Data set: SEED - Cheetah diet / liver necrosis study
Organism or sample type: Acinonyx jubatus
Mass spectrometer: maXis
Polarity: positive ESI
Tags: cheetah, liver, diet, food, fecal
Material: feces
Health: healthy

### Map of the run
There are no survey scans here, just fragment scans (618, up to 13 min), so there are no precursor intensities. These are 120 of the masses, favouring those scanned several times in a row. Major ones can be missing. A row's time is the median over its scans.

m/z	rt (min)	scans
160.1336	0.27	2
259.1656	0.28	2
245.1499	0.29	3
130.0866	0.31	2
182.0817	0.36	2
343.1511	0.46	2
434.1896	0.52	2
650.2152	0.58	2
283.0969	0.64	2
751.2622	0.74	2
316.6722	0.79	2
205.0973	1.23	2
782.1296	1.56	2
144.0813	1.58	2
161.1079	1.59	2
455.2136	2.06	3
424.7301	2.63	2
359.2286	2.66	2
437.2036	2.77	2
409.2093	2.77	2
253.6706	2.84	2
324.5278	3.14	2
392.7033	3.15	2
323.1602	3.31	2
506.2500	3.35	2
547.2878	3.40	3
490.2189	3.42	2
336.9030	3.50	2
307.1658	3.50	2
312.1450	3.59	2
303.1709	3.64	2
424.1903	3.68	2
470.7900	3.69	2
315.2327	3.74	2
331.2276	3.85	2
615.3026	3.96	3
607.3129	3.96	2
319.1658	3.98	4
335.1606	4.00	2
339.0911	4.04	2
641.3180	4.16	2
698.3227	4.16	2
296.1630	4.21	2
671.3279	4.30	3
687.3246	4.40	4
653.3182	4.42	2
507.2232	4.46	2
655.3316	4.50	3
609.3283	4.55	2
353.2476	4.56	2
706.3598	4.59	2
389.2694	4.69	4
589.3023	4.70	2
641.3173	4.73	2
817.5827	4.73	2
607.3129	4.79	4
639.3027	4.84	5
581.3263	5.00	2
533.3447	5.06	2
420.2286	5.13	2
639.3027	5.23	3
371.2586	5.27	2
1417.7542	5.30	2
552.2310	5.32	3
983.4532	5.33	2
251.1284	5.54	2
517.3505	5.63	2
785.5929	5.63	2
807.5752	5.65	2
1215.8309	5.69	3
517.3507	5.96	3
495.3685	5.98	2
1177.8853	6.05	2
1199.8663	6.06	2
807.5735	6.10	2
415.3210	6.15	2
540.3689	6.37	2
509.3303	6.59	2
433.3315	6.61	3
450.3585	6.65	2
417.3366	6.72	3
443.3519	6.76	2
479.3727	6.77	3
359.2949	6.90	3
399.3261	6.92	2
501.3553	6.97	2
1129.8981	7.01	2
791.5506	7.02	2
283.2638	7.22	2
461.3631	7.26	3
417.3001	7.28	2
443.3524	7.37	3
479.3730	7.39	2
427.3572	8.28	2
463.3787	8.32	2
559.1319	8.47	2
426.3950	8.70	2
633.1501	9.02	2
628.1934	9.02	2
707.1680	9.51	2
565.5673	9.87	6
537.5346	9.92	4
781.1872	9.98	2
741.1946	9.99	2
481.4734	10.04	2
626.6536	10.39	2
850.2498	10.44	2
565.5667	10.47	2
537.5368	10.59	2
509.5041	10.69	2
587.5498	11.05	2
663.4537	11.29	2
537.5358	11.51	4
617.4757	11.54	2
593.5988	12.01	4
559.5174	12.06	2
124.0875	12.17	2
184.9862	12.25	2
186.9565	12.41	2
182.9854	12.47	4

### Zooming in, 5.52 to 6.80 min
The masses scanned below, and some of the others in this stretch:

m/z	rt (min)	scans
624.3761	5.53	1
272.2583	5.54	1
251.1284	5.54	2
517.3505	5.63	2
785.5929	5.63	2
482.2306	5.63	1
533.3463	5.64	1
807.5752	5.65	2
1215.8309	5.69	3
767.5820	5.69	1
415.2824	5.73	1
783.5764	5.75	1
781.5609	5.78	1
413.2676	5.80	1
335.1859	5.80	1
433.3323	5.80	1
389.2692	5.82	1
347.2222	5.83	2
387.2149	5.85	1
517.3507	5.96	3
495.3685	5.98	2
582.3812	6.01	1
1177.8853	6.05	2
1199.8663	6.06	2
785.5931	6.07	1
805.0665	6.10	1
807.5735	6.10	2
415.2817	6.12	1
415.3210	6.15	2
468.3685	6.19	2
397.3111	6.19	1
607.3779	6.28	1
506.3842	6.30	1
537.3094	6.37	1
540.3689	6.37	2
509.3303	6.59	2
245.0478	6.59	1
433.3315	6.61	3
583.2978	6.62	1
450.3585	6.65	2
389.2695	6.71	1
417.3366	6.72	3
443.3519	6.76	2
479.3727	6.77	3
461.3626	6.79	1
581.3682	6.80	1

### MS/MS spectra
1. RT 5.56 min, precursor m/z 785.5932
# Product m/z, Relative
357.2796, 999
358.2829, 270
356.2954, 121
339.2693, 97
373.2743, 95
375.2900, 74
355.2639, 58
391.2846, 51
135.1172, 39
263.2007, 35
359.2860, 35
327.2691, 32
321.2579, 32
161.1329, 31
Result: The ion is C48H81O8+.
Peak formulas, by exact mass:
391.2846 C24H39O4+
375.2900 C24H39O3+
373.2743 C24H37O3+
357.2796 C24H37O2+
355.2639 C24H35O2+
339.2693 C24H35O+

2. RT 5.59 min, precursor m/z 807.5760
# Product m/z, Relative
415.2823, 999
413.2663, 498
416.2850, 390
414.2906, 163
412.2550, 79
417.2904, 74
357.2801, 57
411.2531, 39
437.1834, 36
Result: The ion is C48H80NaO8+. Class: Steroids and steroid derivatives.
Peak formulas, by exact mass:
415.2823 C24H40NaO4+
414.2906 C28H39NaO+•
413.2663 C24H38NaO4+
357.2801 C24H37O2+

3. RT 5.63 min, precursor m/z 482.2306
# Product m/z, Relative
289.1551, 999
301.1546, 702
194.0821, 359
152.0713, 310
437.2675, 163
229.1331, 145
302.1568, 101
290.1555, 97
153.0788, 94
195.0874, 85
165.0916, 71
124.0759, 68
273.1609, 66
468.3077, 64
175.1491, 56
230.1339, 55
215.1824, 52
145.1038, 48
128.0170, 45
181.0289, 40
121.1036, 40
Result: Ion C26H32N3O6+, likely [M+H]+ of C26H31N3O6; structure open.
Peak formulas, by exact mass:
301.1546 C17H21N2O3+
289.1551 C16H21N2O3+
273.1609 C16H21N2O2+
194.0821 C10H12NO3+
175.1491 C13H19+
165.0916 C10H13O2+
152.0713 C8H10NO2+
124.0759 C7H10NO+

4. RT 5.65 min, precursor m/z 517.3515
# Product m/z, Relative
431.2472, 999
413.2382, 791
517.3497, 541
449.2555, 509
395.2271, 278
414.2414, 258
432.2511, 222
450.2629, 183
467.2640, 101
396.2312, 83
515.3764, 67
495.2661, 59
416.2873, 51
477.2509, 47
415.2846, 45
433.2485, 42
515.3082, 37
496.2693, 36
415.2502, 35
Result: Tentative composition C29H50NaO6+. Much of the strong signal is not assigned to this ion.

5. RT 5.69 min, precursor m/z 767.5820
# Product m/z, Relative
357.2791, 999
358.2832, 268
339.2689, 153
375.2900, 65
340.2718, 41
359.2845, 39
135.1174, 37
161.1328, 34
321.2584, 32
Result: Ion C48H79O7+, likely [M+H]+ of C48H78O7; structure open.
Peak formulas, by exact mass:
375.2900 C24H39O3+
357.2791 C24H37O2+
339.2689 C24H35O+
Ranked candidates for C48H78O7 [M+H]+:
CC(CCC(=O)OC1CCC2(C)C(C1)CC(O)C1C2CCC2(C)C(C(C)CCC(=O)O)CCC12)C1CCC2C3C(O)CC4CC(O)CCC4(C)C3CCC12C (12%)
CC(CCC(=O)OC1CCC2(C)C(CCC3C2CC(O)C2(C)C(C(C)CCC(=O)O)CCC32)C1)C1CCC2C3CCC4CC(O)CCC4(C)C3CC(O)C12C (8%)
CC(CCC(=O)O)C1CCC2C3C(O)CC4CC(OC(=O)CCC(C)C5CCC6C7CCC8CC(O)CCC8(C)C7CC(O)C56C)CCC4(C)C3CCC12C (3%)
CC(CCC(=O)OC1CCC2(C)C(C1)CC(O)C1C2CCC2(C)C(C(C)CCC(=O)O)CCC12)C1CCC2C3CC(O)C4CC(O)CCC4(C)C3CCC12C (3%)
CC(CCC(=O)OC1CC2CC(O)CCC2(C)C2CCC3(C)C(C(C)CCC(=O)O)CCC3C12)C1CCC2C3C(O)CC4CC(O)CCC4(C)C3CCC12C (3%)
something else (71%)

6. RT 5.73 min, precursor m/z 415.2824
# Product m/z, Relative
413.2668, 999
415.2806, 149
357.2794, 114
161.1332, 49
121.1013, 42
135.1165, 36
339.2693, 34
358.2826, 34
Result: The ion is C24H40NaO4+.

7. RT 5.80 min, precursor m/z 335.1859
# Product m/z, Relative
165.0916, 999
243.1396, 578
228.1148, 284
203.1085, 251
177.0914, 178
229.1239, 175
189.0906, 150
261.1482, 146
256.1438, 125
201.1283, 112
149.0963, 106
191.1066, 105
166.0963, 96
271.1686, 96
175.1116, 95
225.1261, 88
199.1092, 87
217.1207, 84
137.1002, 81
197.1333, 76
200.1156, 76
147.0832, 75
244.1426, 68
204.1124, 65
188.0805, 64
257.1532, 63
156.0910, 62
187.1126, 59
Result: Ion C19H27O5+, likely [M+H]+ of C19H26O5; structure open.
Peak formulas, by exact mass:
261.1482 C16H21O3+
243.1396 C16H19O2+
229.1239 C15H17O2+
228.1148 C15H16O2+•
201.1283 C14H17O+
197.1333 C15H17+
191.1066 C12H15O2+
187.1126 C13H15O+
177.0914 C11H13O2+
175.1116 C12H15O+
165.0916 C10H13O2+
149.0963 C10H13O+
Ranked candidates for C19H26O5 [M+H]+:
Cc1c(C)c2c(c(C)c1O)C=CC(C)(CCC(O)C(C)C(=O)O)O2 (in silico) (17%)
something else (83%)

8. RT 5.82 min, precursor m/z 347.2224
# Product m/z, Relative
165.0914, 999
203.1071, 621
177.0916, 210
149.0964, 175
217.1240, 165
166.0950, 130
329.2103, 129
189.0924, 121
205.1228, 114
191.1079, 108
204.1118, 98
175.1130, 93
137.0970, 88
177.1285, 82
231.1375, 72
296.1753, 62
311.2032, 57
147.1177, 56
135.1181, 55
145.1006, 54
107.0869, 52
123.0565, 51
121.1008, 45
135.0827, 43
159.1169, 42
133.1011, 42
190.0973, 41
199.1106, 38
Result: Ion C21H31O4+, likely [M+H]+ of C21H30O4; structure open.
Peak formulas, by exact mass:
217.1240 C14H17O2+
205.1228 C13H17O2+
203.1071 C13H15O2+
191.1079 C12H15O2+
189.0924 C12H13O2+
177.1285 C12H17O+
177.0916 C11H13O2+
175.1130 C12H15O+
165.0914 C10H13O2+
159.1169 C12H15+
149.0964 C10H13O+
147.1177 C11H15+
137.0970 C9H13O+
135.1181 C10H15+
133.1011 C10H13+
121.1008 C9H13+
107.0869 C8H11+
Ranked candidates for C21H30O4 [M+H]+:
Cc1c(C)c2c(c(C)c1O)C=CC(C)(CCCC(C)CCC(=O)O)O2 (in silico) (13%)
something else (87%)

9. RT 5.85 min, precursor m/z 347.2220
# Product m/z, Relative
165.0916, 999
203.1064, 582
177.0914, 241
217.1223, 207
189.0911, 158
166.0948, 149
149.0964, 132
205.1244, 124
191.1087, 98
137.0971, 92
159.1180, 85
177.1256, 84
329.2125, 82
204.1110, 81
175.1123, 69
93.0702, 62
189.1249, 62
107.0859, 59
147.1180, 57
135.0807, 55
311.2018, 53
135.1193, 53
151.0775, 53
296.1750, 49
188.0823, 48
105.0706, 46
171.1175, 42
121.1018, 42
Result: Ion C21H31O4+, likely [M+H]+ of C21H30O4; structure open.
Peak formulas, by exact mass:
329.2125 C21H29O3+
311.2018 C21H27O2+
217.1223 C14H17O2+
203.1064 C13H15O2+
189.0911 C12H13O2+
177.0914 C11H13O2+
175.1123 C12H15O+
171.1175 C13H15+
165.0916 C10H13O2+
159.1180 C12H15+
149.0964 C10H13O+
147.1180 C11H15+
137.0971 C9H13O+
135.0807 C9H11O+
121.1018 C9H13+
107.0859 C8H11+
105.0706 C8H9+
93.0702 C7H9+
Ranked candidates for C21H30O4 [M+H]+:
Cc1c(C)c2c(c(C)c1O)C=CC(C)(CCCC(C)CCC(=O)O)O2 (in silico) (13%)
something else (87%)

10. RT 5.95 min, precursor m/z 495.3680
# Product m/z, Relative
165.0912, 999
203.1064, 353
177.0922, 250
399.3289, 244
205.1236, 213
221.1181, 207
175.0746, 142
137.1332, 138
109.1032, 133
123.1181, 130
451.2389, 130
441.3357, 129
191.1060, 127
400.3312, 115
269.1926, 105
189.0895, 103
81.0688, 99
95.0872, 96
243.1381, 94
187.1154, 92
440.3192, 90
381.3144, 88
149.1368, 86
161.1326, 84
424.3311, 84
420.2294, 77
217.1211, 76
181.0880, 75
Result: The ion is C29H51O6+.
Peak formulas, by exact mass:
399.3289 C27H43O2+
243.1381 C16H19O2+
221.1181 C13H17O3+
205.1236 C13H17O2+
203.1064 C13H15O2+
177.0922 C11H13O2+
165.0912 C10H13O2+
161.1326 C12H17+
137.1332 C10H17+
123.1181 C9H15+

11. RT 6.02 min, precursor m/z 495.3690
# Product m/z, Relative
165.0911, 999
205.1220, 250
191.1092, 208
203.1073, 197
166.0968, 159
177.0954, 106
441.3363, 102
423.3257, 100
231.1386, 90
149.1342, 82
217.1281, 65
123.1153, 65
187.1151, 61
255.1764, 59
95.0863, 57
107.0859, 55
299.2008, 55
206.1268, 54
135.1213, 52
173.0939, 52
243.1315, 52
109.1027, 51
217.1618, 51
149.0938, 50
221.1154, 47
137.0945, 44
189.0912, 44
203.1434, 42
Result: Ion C29H51O6+, likely [M+H]+ of C29H50O6; structure open.
Peak formulas, by exact mass:
441.3363 C29H45O3+
423.3257 C29H43O2+
255.1764 C18H23O+
231.1386 C15H19O2+
203.1434 C14H19O+
203.1073 C13H15O2+
189.0912 C12H13O2+
165.0911 C10H13O2+
107.0859 C8H11+
95.0863 C7H11+

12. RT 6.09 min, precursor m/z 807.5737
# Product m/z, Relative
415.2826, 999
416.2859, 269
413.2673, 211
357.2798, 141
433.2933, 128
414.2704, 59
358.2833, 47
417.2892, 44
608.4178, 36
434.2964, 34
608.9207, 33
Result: The ion is C48H80NaO8+.
Peak formulas, by exact mass:
433.2933 C24H42NaO5+
415.2826 C24H40NaO4+
413.2673 C24H38NaO4+
357.2798 C24H37O2+

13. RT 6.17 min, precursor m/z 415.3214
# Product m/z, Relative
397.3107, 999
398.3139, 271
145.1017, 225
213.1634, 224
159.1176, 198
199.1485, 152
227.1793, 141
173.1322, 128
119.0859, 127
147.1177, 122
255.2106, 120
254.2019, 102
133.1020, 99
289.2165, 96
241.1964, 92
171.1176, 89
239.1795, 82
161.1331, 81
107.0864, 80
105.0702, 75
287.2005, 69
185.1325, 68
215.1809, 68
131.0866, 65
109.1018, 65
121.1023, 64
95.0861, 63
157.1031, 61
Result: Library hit: trihydroxycholestanoic acid; C27H46O5; [M+H-2H2O]+; CC(CCCC(C)C1CCC2C3C(O)CC4CC(O)CCC4(C)C3CC(O)C12C)C(=O)O.
Peak formulas, by exact mass:
397.3107 C27H41O2+
289.2165 C19H29O2+
287.2005 C19H27O2+
255.2106 C19H27+
241.1964 C18H25+
239.1795 C18H23+
227.1793 C17H23+
215.1809 C16H23+
199.1485 C15H19+
185.1325 C14H17+
173.1322 C13H17+
171.1176 C13H15+
161.1331 C12H17+
159.1176 C12H15+
147.1177 C11H15+
145.1017 C11H13+
133.1020 C10H13+
131.0866 C10H11+
121.1023 C9H13+
119.0859 C9H11+
109.1018 C8H13+
107.0864 C8H11+
105.0702 C8H9+
95.0861 C7H11+

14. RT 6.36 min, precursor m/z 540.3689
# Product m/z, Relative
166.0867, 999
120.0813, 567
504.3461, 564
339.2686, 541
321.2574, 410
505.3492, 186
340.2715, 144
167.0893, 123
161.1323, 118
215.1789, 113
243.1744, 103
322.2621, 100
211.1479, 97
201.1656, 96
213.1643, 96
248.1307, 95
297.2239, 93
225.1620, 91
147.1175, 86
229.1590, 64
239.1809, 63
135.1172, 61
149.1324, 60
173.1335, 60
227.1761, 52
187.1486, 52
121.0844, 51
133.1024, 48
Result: [M+H]+, C33H49NO5, CC(CCC(=O)NC(Cc1ccccc1)C(=O)O)C1CCC2C3CCC4CC(O)CCC4(C)C3CC(O)C12C, Phe-DCA [level 2] The isomer Phenylalanine conjugated chenodeoxycholic acid (CC(CCC(=O)NC(Cc1ccccc1)C(=O)O)C1CCC2C3C(O)CC4CC(O)CCC4(C)C3CCC12C) fits about as well.
Peak formulas, by exact mass:
339.2686 C24H35O+
321.2574 C24H33+
243.1744 C17H23O+
239.1809 C18H23+
229.1590 C16H21O+
213.1643 C16H21+
211.1479 C16H19+
187.1486 C14H19+
173.1335 C13H17+
166.0867 C9H12NO2+
161.1323 C12H17+
149.1324 C11H17+
147.1175 C11H15+
135.1172 C10H15+
133.1024 C10H13+
120.0813 C8H10N+

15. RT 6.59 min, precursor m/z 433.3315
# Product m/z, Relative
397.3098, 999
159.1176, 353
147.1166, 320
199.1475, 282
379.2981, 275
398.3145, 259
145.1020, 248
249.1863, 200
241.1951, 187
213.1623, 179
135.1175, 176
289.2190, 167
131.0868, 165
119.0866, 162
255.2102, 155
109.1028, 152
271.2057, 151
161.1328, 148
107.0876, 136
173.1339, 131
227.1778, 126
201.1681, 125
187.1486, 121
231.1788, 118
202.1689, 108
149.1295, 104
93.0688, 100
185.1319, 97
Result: The ion is C27H45O4+.
Peak formulas, by exact mass:
397.3098 C27H41O2+
271.2057 C19H27O+
249.1863 C16H25O2+
241.1951 C18H25+
187.1486 C14H19+
173.1339 C13H17+
161.1328 C12H17+
159.1176 C12H15+
147.1166 C11H15+
145.1020 C11H13+
135.1175 C10H15+
131.0868 C10H11+
119.0866 C9H11+
Ranked candidates:
3beta,4beta-dihydroxycholest-5-en-26-oate, CC(CCCC(C)C1CCC2C3CC=C4C(O)C(O)CCC4(C)C3CCC12C)C(=O)O as [M+H]+ (9%)
3beta,7alpha-Dihydroxy-5-cholestenoate, CC(CCCC(C)C1CCC2C3C(O)C=C4CC(O)CCC4(C)C3CCC12C)C(=O)O as [M+H]+ (8%)
CC(CCCC(C)C1CC(O)C2C3C(O)CC4CC(O)CCC4(C)C3CCC12C)C(=O)O as [M+H-H2O]+ (4%)
something else (79%)

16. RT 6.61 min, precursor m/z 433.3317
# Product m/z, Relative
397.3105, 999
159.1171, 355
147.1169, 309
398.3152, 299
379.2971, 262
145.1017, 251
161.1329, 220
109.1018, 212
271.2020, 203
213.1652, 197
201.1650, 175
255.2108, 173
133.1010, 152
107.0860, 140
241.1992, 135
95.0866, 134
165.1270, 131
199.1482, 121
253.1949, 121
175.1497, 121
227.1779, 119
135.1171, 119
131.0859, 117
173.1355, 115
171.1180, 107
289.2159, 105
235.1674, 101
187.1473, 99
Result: The ion is C27H45O4+. Class: Steroids and steroid derivatives.
Peak formulas, by exact mass:
397.3105 C27H41O2+
289.2159 C19H29O2+
255.2108 C19H27+
213.1652 C16H21+
201.1650 C15H21+
199.1482 C15H19+
175.1497 C13H19+
171.1180 C13H15+
161.1329 C12H17+
159.1171 C12H15+
147.1169 C11H15+
145.1017 C11H13+
135.1171 C10H15+
133.1010 C10H13+
131.0859 C10H11+
109.1018 C8H13+
107.0860 C8H11+
95.0866 C7H11+

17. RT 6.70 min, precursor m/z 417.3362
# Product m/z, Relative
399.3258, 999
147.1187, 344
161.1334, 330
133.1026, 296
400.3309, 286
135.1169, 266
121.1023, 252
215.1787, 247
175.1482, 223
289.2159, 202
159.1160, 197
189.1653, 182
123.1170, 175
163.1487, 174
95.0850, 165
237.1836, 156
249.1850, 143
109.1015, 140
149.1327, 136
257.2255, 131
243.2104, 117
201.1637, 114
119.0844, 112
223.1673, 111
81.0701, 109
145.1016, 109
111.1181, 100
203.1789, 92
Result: The ion is C27H45O3+.
Peak formulas, by exact mass:
399.3258 C27H43O2+
249.1850 C16H25O2+
201.1637 C15H21+
189.1653 C14H21+
175.1482 C13H19+
163.1487 C12H19+
161.1334 C12H17+
149.1327 C11H17+
145.1016 C11H13+
135.1169 C10H15+
133.1026 C10H13+
123.1170 C9H15+
121.1023 C9H13+
111.1181 C8H15+
109.1015 C8H13+
95.0850 C7H11+
81.0701 C6H9+

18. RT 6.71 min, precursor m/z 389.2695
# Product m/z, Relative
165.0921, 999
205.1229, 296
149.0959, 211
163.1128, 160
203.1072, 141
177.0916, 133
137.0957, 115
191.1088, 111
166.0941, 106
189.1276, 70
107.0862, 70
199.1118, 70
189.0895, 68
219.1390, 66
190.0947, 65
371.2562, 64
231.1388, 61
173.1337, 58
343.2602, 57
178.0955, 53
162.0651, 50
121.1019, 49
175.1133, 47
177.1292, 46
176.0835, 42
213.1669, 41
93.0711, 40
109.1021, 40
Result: The ion is C24H37O4+.
Peak formulas, by exact mass:
231.1388 C15H19O2+
219.1390 C14H19O2+
205.1229 C13H17O2+
203.1072 C13H15O2+
199.1118 C14H15O+
189.1276 C13H17O+
177.0916 C11H13O2+
175.1133 C12H15O+
173.1337 C13H17+
165.0921 C10H13O2+
163.1128 C11H15O+
149.0959 C10H13O+
137.0957 C9H13O+
121.1019 C9H13+
107.0862 C8H11+
93.0711 C7H9+

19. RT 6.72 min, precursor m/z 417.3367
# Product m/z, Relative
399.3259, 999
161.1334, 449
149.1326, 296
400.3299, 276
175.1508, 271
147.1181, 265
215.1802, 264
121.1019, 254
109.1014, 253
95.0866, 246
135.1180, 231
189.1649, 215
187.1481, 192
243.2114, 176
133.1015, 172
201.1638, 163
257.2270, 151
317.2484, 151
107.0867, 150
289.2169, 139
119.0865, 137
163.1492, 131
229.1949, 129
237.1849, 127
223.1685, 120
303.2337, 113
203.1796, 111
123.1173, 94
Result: The ion is C27H45O3+. Class: Steroids and steroid derivatives.
Peak formulas, by exact mass:
399.3259 C27H43O2+
317.2484 C21H33O2+
303.2337 C20H31O2+
289.2169 C19H29O2+
257.2270 C19H29+
243.2114 C18H27+
237.1849 C15H25O2+
229.1949 C17H25+
215.1802 C16H23+
203.1796 C15H23+
201.1638 C15H21+
189.1649 C14H21+
187.1481 C14H19+
163.1492 C12H19+
161.1334 C12H17+
149.1326 C11H17+
147.1181 C11H15+
135.1180 C10H15+
133.1015 C10H13+
123.1173 C9H15+
121.1019 C9H13+
119.0865 C9H11+
109.1014 C8H13+
107.0867 C8H11+
95.0866 C7H11+

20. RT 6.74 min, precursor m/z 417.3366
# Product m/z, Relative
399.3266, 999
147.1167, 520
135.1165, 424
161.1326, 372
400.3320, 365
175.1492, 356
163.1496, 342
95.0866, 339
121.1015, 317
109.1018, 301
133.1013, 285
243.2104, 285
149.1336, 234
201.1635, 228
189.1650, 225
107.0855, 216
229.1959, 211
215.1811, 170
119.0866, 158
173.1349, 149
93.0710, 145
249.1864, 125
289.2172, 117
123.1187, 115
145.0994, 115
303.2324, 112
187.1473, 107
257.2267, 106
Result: The ion is C27H45O3+. Class: Steroids and steroid derivatives.
Peak formulas, by exact mass:
399.3266 C27H43O2+
303.2324 C20H31O2+
289.2172 C19H29O2+
257.2267 C19H29+
249.1864 C16H25O2+
229.1959 C17H25+
215.1811 C16H23+
189.1650 C14H21+
175.1492 C13H19+
163.1496 C12H19+
161.1326 C12H17+
149.1336 C11H17+
147.1167 C11H15+
135.1165 C10H15+
133.1013 C10H13+
121.1015 C9H13+
119.0866 C9H11+
109.1018 C8H13+
107.0855 C8H11+
95.0866 C7H11+
93.0710 C7H9+

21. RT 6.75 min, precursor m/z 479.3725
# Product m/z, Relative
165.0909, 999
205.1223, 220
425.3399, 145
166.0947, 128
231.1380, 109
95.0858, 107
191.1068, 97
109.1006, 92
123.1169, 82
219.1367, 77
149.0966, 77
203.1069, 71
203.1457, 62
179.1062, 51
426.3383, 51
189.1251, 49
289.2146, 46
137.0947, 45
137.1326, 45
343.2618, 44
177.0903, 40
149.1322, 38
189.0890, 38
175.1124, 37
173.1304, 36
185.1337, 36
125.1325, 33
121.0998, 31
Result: Ion C29H51O5+, likely [M+H]+ of C29H50O5; structure open. Class: Prenol lipids.
Peak formulas, by exact mass:
231.1380 C15H19O2+
205.1223 C13H17O2+
203.1069 C13H15O2+
191.1068 C12H15O2+
165.0909 C10H13O2+
149.0966 C10H13O+
137.1326 C10H17+
123.1169 C9H15+
109.1006 C8H13+
95.0858 C7H11+
Ranked candidates for C29H50O5 [M+H]+:
Cc1c(C)c2c(c(C)c1O)CCC(C)(CCCC(C)CCCC(C)(O)CCC(O)C(C)(C)O)O2 (29%)
Cc1c(C)c2c(c(C)c1O)CCC(C)(CCCC(CO)CCCC(CO)CCCC(C)CO)O2 (9%)
CCC(O)C(O)CCC(C)(O)CCCC(C)CCCC1(C)CCc2c(C)c(O)c(C)c(C)c2O1 (8%)
something else (54%)

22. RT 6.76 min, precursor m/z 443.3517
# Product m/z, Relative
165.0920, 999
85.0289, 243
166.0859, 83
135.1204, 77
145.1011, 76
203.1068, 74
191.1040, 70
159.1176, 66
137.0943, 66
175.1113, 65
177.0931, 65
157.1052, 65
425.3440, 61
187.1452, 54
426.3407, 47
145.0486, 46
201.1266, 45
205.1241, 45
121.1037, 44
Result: The ion is C29H47O3+. Class: Prenol lipids.
Peak formulas, by exact mass:
425.3440 C29H45O2+
203.1068 C13H15O2+
165.0920 C10H13O2+
159.1176 C12H15+
145.1011 C11H13+
85.0289 C4H5O2+
Ranked candidates for C29H48O4 [M+H-H2O]+:
13'-carboxy-alpha-tocopherol, Cc1c(C)c2c(c(C)c1O)CCC(C)(CCCC(C)CCCC(C)CCCC(C)C(=O)O)O2 (13%)
something else (87%)

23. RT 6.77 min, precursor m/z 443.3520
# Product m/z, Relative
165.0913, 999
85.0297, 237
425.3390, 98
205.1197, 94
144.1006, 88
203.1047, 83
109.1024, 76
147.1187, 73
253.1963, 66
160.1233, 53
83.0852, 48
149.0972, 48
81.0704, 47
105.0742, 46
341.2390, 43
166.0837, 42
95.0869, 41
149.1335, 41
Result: The ion is C29H47O3+. Class: Prenol lipids.
Peak formulas, by exact mass:
253.1963 C19H25+
165.0913 C10H13O2+
149.1335 C11H17+
149.0972 C10H13O+
109.1024 C8H13+
95.0869 C7H11+
85.0297 C4H5O2+
83.0852 C6H11+
81.0704 C6H9+
Ranked candidates for C29H48O4 [M+H-H2O]+:
13'-carboxy-alpha-tocopherol, Cc1c(C)c2c(c(C)c1O)CCC(C)(CCCC(C)CCCC(C)CCCC(C)C(=O)O)O2 (29%)
something else (71%)

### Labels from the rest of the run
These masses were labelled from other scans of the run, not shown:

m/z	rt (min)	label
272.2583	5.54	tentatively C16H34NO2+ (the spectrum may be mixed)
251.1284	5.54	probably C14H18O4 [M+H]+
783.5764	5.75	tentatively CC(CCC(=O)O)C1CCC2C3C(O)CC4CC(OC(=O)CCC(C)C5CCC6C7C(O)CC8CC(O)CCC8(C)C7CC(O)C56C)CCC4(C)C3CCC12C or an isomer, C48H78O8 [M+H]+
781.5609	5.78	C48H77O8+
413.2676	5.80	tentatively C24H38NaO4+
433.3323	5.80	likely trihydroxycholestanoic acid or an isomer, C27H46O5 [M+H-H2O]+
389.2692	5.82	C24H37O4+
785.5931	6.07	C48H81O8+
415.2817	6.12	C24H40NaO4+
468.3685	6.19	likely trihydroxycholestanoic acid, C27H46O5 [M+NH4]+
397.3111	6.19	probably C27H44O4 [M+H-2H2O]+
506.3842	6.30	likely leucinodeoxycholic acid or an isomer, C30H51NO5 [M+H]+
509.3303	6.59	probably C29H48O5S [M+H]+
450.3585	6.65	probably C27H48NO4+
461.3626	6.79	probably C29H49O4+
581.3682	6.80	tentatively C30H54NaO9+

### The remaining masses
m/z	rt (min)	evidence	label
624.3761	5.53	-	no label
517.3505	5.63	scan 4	tentatively C29H50NaO6+ (the spectrum may be mixed)
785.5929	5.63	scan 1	C48H81O8+
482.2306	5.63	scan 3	probably C26H31N3O6 [M+H]+
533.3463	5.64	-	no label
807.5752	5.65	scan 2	C48H80NaO8+
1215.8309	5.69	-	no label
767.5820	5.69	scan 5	probably C48H78O7 [M+H]+
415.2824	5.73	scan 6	probably C24H40NaO4+
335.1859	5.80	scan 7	probably C19H26O5 [M+H]+
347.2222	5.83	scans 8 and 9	probably C21H30O4 [M+H]+
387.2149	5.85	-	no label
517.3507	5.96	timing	probably [M+Na]+ of the molecule that gives 495.3685 (C29H50O6)
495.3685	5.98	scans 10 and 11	probably C29H50O6 [M+H]+
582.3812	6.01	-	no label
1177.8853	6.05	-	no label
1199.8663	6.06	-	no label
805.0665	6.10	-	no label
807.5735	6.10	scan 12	C48H80NaO8+
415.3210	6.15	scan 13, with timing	probably [M+H-2H2O]+ of the molecule that gives 468.3685 (likely trihydroxycholestanoic acid)
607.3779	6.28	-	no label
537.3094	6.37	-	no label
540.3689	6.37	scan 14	putatively Phe-DCA or an isomer, C33H49NO5 [M+H]+
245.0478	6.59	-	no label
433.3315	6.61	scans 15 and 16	C27H45O4+
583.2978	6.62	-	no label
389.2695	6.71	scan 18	C24H37O4+
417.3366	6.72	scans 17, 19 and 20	C27H45O3+
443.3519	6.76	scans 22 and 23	C29H47O3+
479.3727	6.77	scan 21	probably C29H50O5 [M+H]+

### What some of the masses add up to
- At 5.98 min, 2 masses probably come from one molecule, C29H50O6: 495.3685 [M+H]+ and 517.3507 [M+Na]+.
- At 6.19 min, 2 masses probably come from one molecule, likely trihydroxycholestanoic acid (C27H46O5): 468.3685 [M+NH4]+ and 415.3210 [M+H-2H2O]+.